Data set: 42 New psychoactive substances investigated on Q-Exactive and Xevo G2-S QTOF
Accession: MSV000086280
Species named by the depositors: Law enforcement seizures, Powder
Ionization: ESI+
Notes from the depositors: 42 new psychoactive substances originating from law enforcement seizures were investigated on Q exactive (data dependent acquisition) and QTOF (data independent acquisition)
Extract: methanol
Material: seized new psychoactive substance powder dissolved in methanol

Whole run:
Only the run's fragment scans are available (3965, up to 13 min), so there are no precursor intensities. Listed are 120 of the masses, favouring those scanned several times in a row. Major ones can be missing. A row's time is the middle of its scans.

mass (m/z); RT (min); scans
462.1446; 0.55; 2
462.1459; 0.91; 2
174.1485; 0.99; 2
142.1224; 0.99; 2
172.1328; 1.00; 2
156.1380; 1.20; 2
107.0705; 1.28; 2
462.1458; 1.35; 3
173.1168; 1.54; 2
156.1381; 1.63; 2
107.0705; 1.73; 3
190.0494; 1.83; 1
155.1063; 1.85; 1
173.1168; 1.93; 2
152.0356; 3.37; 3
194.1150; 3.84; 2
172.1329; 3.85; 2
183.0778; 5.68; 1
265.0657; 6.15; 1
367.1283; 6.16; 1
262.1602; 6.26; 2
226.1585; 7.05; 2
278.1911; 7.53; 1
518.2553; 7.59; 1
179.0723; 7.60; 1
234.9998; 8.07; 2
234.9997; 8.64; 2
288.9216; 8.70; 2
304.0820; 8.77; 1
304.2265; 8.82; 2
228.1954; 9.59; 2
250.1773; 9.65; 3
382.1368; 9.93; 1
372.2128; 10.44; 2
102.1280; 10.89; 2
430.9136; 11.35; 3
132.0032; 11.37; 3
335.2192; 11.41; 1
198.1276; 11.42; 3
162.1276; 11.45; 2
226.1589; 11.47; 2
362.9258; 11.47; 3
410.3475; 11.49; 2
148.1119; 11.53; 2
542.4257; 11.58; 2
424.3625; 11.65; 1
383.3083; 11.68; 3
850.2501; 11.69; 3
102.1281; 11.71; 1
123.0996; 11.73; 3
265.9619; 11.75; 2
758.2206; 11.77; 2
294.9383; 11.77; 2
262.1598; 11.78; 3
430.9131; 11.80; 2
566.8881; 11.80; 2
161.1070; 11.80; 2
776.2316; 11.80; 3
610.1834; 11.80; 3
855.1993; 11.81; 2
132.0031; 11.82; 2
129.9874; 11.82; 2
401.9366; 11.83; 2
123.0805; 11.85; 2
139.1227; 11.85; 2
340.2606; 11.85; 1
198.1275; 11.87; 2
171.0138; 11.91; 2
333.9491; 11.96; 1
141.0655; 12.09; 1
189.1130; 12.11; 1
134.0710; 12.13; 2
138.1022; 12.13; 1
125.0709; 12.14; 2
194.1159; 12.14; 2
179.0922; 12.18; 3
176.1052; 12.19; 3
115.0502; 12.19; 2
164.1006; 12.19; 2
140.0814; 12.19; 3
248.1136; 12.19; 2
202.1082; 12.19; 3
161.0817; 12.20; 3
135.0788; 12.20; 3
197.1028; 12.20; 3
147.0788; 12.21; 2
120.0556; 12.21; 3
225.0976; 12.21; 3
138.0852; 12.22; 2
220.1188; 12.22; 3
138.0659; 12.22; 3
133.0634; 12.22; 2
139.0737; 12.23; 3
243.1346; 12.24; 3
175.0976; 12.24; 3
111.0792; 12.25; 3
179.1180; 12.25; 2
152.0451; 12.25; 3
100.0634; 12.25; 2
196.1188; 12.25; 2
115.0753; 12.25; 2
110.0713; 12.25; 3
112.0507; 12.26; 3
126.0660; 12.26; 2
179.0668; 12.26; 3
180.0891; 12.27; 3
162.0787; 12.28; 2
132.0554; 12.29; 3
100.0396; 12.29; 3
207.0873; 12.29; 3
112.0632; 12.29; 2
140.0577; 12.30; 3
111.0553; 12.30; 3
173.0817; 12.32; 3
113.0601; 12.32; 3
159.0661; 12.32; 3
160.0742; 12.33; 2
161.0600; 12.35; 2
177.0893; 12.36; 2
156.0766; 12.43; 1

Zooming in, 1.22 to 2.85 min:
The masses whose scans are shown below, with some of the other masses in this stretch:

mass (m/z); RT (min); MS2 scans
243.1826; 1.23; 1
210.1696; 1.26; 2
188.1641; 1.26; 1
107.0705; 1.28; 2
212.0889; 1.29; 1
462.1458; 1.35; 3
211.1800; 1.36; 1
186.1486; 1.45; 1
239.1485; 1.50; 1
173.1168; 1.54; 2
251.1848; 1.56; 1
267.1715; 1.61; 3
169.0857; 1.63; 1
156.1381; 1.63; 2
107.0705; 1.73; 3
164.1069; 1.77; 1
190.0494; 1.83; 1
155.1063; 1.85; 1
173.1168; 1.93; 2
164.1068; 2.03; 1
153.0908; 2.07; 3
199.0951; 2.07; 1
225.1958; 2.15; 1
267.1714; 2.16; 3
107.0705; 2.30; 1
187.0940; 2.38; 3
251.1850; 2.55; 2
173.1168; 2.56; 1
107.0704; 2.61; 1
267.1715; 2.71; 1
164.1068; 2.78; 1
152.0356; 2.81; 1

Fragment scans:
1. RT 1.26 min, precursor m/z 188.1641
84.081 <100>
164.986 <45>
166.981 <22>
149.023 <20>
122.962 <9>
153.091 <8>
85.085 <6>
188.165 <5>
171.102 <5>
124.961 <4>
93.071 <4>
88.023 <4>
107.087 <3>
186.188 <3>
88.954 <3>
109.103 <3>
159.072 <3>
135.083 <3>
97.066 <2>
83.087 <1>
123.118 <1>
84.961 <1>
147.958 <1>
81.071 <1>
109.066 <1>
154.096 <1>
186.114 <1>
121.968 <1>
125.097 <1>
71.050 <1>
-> Ion C10H22NO2+, likely [M+H]+ of C10H21NO2; structure open. Estimated probability 0.93.
Peak assignments:
188.165 C10H22NO2+ precursor
84.081 C5H10N+

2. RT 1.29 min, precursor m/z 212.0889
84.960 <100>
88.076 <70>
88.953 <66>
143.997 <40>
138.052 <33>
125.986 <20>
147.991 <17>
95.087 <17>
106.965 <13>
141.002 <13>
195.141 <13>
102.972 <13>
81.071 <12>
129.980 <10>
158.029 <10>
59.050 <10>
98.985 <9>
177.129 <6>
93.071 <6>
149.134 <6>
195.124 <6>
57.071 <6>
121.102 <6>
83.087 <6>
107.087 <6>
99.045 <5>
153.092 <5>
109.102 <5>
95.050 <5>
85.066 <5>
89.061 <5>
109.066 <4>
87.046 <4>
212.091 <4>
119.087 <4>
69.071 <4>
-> Low-mass fragments fit 88.076 C4H10NO+, 83.087 C6H11+, 81.071 C6H9+, 59.050 C3H7O+, 57.071 C4H9+.

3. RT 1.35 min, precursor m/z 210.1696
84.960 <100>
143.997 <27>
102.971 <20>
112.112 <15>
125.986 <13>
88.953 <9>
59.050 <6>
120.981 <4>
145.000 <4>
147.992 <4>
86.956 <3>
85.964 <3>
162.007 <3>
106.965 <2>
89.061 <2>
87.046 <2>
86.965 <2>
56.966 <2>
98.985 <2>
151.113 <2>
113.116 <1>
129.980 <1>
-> Unassigned.

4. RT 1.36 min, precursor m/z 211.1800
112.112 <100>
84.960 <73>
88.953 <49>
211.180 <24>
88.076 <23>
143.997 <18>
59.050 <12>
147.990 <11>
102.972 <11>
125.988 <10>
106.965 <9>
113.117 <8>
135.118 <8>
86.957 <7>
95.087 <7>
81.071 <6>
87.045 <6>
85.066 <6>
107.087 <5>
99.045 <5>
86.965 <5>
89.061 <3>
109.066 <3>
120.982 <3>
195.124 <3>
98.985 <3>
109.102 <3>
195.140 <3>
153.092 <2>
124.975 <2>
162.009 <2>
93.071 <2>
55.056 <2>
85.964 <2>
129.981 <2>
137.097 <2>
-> Ion C12H23N2O+, likely [M+H]+ of C12H22N2O; structure open. Some main peaks are unassigned, so the spectrum may be mixed.

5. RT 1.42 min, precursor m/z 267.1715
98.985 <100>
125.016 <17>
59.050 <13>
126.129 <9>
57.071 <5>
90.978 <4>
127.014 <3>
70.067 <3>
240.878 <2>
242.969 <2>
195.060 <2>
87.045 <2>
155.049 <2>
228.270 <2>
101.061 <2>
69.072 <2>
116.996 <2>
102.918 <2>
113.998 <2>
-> Ion C12H28O4P+, likely [M+H]+ of C12H27O4P; structure open. Estimated probability 0.97. Likely class: Organic phosphoric acids and derivatives.
Peak assignments:
98.985 H4O4P+
59.050 C3H7O+
57.071 C4H9+
Ranked candidates for C12H27O4P [M+H]+:
Tributyl phosphate, CCCCOP(=O)(OCCCC)OCCCC, p=24%
Triisobutyl phosphate, CC(C)COP(=O)(OCC(C)C)OCC(C)C, p=9%
other, p=67%

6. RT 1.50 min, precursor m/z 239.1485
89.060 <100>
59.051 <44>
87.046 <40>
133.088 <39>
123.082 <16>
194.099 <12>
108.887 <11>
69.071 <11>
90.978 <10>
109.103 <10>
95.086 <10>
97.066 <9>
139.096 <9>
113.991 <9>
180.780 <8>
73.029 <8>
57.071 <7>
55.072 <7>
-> Ion C10H23O6+, likely [M+H]+ of C10H22O6; structure open. Estimated probability 0.98. Likely class: Organooxygen compounds.
Peak assignments:
133.088 C6H13O3+
123.082 C8H11O+
109.103 C8H13+
97.066 C6H9O+
95.086 C7H11+
89.060 C4H9O2+
87.046 C4H7O2+
73.029 C3H5O2+
69.071 C5H9+
59.051 C3H7O+
57.071 C4H9+

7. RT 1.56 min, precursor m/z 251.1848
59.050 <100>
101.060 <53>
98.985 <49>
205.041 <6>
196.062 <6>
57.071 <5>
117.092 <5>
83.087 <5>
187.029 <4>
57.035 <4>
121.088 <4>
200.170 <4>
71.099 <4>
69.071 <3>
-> Ion C12H27O5+, likely [M+H]+ of C12H26O5; structure open. Estimated probability 0.96. Likely class: Organooxygen compounds.
Peak assignments:
117.092 C6H13O2+
101.060 C5H9O2+
83.087 C6H11+
59.050 C3H7O+
57.071 C4H9+
57.035 C3H5O+
Ranked candidates for C12H26O5 [M+H]+:
Tetrapropylene glycol, CC(O)COC(C)COC(C)COC(C)CO, p=22%
CC(O)COC(C)COCC(C)OCC(C)O, p=4%
other, p=74%

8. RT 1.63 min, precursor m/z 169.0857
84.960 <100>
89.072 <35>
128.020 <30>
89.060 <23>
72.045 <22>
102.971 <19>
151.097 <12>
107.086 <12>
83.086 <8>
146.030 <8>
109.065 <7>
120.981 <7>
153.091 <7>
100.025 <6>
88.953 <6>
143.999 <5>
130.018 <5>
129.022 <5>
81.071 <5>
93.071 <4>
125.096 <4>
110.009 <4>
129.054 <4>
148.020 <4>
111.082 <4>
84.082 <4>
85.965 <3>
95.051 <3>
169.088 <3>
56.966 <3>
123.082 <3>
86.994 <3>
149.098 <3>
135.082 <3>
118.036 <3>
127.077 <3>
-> Ion C9H13O3+, likely [M+H]+ of C9H12O3; structure open. Some main peaks are unassigned, so the spectrum may be mixed.

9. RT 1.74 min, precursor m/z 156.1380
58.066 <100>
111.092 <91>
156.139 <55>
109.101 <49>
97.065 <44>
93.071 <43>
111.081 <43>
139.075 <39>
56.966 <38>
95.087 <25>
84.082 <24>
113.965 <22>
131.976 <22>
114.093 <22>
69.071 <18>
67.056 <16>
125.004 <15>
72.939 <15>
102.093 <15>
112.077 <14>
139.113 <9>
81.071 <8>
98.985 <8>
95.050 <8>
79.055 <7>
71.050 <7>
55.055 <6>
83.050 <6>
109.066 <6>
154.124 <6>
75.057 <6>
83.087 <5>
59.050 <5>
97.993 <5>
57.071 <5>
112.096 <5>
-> Ion formula C9H18NO+; adduct and structure open. Estimated probability 0.98.
Peak assignments:
156.139 C9H18NO+ precursor
139.113 C9H15O+ (NH3 lost)
111.081 C7H11O+ (C2H7N lost)
109.101 C8H13+ (CH5NO lost)
97.065 C6H9O+ (C3H9N lost)
95.087 C7H11+ (C2H7NO lost)
93.071 C7H9+
83.087 C6H11+ (C3H7NO lost)
83.050 C5H7O+ (C4H11N lost)
81.071 C6H9+ (C3H9NO lost)
79.055 C6H7+
71.050 C4H7O+ (C5H11N lost)
69.071 C5H9+ (C4H9NO lost)
67.056 C5H7+ (C4H11NO lost)
59.050 C3H7O+ (C6H11N lost)
57.071 C4H9+ (C5H9NO lost)
55.055 C4H7+

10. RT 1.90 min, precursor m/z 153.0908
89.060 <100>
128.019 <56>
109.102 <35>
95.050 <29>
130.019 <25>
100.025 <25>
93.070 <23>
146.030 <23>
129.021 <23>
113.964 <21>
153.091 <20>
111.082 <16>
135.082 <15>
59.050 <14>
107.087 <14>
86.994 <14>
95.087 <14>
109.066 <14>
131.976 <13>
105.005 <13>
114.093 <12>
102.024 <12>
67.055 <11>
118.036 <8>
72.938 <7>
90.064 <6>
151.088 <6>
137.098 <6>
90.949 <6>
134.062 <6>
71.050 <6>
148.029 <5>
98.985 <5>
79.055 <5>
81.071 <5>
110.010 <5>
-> Ion C9H13O2+, likely [M+H]+ of C9H12O2; structure open. Estimated probability 0.95.
Peak assignments:
153.091 C9H13O2+ precursor
135.082 C9H11O+ (H2O lost)
111.082 C7H11O+ (C2H2O lost)
109.102 C8H13+ (CO2 lost)
109.066 C7H9O+ (C2H4O lost)
107.087 C8H11+ (CH2O2 lost)
95.087 C7H11+ (C2H2O2 lost)
95.050 C6H7O+ (C3H6O lost)
93.070 C7H9+ (C2H4O2 lost)
81.071 C6H9+ (C3H4O2 lost)
79.055 C6H7+ (C3H6O2 lost)
71.050 C4H7O+ (C5H6O lost)
67.055 C5H7+ (C4H6O2 lost)
59.050 C3H7O+ (C6H6O lost)

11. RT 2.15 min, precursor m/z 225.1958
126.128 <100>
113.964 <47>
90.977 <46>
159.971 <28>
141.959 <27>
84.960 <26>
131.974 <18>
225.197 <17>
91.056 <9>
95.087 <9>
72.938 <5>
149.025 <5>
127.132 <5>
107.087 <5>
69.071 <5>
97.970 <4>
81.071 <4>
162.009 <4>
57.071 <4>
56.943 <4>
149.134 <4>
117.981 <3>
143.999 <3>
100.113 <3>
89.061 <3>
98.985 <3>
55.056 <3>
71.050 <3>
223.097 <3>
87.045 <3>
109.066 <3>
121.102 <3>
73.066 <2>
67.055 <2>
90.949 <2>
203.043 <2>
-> Ion formula probably C13H25N2O+. The call may need more than this one scan. Some main peaks are unassigned, so the spectrum may be mixed.

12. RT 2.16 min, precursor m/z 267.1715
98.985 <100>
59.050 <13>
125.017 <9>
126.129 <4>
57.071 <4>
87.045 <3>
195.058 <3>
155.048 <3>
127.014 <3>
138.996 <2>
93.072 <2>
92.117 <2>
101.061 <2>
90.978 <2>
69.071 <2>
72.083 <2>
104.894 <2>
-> [M+H]+ of C12H27O4P; probably Tributyl phosphate, CCCCOP(=O)(OCCCC)OCCCC or a near isomer. Estimated probability 0.78. Likely class: Organic phosphoric acids and derivatives.
Peak assignments:
98.985 H4O4P+
59.050 C3H7O+
Ranked candidates for C12H27O4P [M+H]+:
Tributyl phosphate, CCCCOP(=O)(OCCCC)OCCCC, p=38%
Triisobutyl phosphate, CC(C)COP(=O)(OCC(C)C)OCC(C)C, p=6%
other, p=56%

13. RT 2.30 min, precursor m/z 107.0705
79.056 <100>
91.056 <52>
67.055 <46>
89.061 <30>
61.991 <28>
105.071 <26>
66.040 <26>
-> Ion C4H11O3+, likely [M+H]+ of C4H10O3; structure open. Some main peaks are unassigned, so the spectrum may be mixed.

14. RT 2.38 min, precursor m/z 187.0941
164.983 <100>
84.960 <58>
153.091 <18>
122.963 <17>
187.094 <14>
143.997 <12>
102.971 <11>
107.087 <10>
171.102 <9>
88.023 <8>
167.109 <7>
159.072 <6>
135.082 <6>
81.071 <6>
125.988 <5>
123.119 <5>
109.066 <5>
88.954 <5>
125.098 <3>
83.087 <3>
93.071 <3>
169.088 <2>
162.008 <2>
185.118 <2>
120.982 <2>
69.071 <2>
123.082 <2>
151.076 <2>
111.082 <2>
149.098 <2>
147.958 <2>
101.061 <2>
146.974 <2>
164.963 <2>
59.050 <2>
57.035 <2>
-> Not annotated.

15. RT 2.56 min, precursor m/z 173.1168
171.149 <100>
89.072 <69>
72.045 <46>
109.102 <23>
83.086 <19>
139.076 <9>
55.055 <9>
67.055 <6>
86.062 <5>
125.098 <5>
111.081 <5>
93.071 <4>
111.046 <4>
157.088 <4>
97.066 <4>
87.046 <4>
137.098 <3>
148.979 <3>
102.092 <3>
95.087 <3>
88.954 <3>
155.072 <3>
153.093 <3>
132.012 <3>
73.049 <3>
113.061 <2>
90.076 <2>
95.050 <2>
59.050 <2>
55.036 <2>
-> Ion formula C9H17O3+; adduct and structure open.

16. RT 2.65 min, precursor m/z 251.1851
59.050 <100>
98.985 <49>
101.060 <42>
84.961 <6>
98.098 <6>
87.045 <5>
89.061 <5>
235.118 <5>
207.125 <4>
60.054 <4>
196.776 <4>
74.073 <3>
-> Ion C12H27O5+, likely [M+H]+ of C12H26O5; structure open. Estimated probability 0.97. Likely class: Organooxygen compounds.
Peak assignments:
207.125 C9H19O5+ (C3H8 lost)
101.060 C5H9O2+
89.061 C4H9O2+
87.045 C4H7O2+
59.050 C3H7O+
Ranked candidates for C12H26O5 [M+H]+:
Tetrapropylene glycol, CC(O)COC(C)COC(C)COC(C)CO, p=22%
CC(O)COC(C)COCC(C)OCC(C)O, p=4%
other, p=74%

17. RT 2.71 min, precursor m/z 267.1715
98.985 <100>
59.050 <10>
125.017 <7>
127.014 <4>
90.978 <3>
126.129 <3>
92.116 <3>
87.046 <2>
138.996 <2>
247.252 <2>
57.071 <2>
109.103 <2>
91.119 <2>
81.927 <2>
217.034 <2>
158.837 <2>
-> [M+H]+ of C12H27O4P; probably Tributyl phosphate, CCCCOP(=O)(OCCCC)OCCCC or a near isomer. Estimated probability 0.78. Likely class: Organic phosphoric acids and derivatives.
Peak assignments:
98.985 H4O4P+
59.050 C3H7O+
Ranked candidates for C12H27O4P [M+H]+:
Tributyl phosphate, CCCCOP(=O)(OCCCC)OCCCC, p=38%
Triisobutyl phosphate, CC(C)COP(=O)(OCC(C)C)OCC(C)C, p=6%
other, p=56%

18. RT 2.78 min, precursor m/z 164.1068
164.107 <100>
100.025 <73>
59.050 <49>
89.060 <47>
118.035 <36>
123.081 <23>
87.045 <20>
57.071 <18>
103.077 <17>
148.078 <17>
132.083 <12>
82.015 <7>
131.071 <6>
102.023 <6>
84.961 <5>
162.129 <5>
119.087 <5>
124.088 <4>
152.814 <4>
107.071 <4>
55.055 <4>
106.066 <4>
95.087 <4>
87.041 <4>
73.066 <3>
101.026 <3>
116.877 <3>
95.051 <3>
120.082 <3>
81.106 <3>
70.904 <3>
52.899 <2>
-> Ion formula probably C10H14NO+.

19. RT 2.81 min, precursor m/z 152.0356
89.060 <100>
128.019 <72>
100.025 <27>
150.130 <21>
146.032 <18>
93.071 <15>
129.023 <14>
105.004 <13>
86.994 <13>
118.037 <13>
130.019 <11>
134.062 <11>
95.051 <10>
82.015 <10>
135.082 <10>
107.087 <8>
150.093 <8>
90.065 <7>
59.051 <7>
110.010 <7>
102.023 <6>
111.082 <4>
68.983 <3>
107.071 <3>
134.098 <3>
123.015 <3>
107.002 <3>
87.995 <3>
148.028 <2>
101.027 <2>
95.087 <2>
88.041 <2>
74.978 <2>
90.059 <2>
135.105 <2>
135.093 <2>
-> Low-mass fragments fit 89.060 C4H9O2+. Possible markers: 89.060 (polyethylene glycol unit).

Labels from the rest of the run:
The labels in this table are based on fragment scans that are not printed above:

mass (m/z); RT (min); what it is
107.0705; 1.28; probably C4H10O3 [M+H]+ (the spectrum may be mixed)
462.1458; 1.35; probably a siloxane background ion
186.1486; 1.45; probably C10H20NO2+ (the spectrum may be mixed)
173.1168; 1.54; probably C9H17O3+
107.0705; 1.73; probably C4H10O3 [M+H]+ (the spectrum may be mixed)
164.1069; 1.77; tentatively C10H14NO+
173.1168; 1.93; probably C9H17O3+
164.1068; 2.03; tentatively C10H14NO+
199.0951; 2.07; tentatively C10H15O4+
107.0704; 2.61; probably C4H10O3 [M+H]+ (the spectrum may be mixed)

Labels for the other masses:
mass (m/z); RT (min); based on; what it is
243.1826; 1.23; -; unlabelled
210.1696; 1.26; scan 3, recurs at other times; unlabelled (perhaps background, or a peak's tail)
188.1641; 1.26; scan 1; probably C10H21NO2 [M+H]+
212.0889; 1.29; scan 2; unlabelled
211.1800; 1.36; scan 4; probably C12H22N2O [M+H]+ (the spectrum may be mixed)
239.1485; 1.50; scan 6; probably C10H22O6 [M+H]+
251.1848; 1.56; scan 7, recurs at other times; probably C12H26O5 [M+H]+ (perhaps background, or a peak's tail)
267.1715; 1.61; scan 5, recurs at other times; probably C12H27O4P [M+H]+ (perhaps background, or a peak's tail)
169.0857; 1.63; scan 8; probably C9H12O3 [M+H]+ (the spectrum may be mixed)
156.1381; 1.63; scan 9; C9H18NO+
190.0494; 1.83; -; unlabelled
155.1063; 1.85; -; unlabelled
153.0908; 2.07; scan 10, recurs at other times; probably C9H12O2 [M+H]+ (perhaps background, or a peak's tail)
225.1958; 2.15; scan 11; tentatively C13H25N2O+ (the spectrum may be mixed)
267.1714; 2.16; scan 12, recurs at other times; likely Tributyl phosphate or an isomer, C12H27O4P [M+H]+, usually a lab contaminant (perhaps background, or a peak's tail)
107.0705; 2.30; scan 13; probably C4H10O3 [M+H]+ (the spectrum may be mixed)
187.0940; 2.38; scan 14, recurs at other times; unlabelled (perhaps background, or a peak's tail)
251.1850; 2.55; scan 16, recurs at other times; probably C12H26O5 [M+H]+ (perhaps background, or a peak's tail)
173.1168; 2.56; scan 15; probably C9H17O3+
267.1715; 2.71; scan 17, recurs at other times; likely Tributyl phosphate or an isomer, C12H27O4P [M+H]+, usually a lab contaminant (perhaps background, or a peak's tail)
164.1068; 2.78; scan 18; tentatively C10H14NO+
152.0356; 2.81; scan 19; unlabelled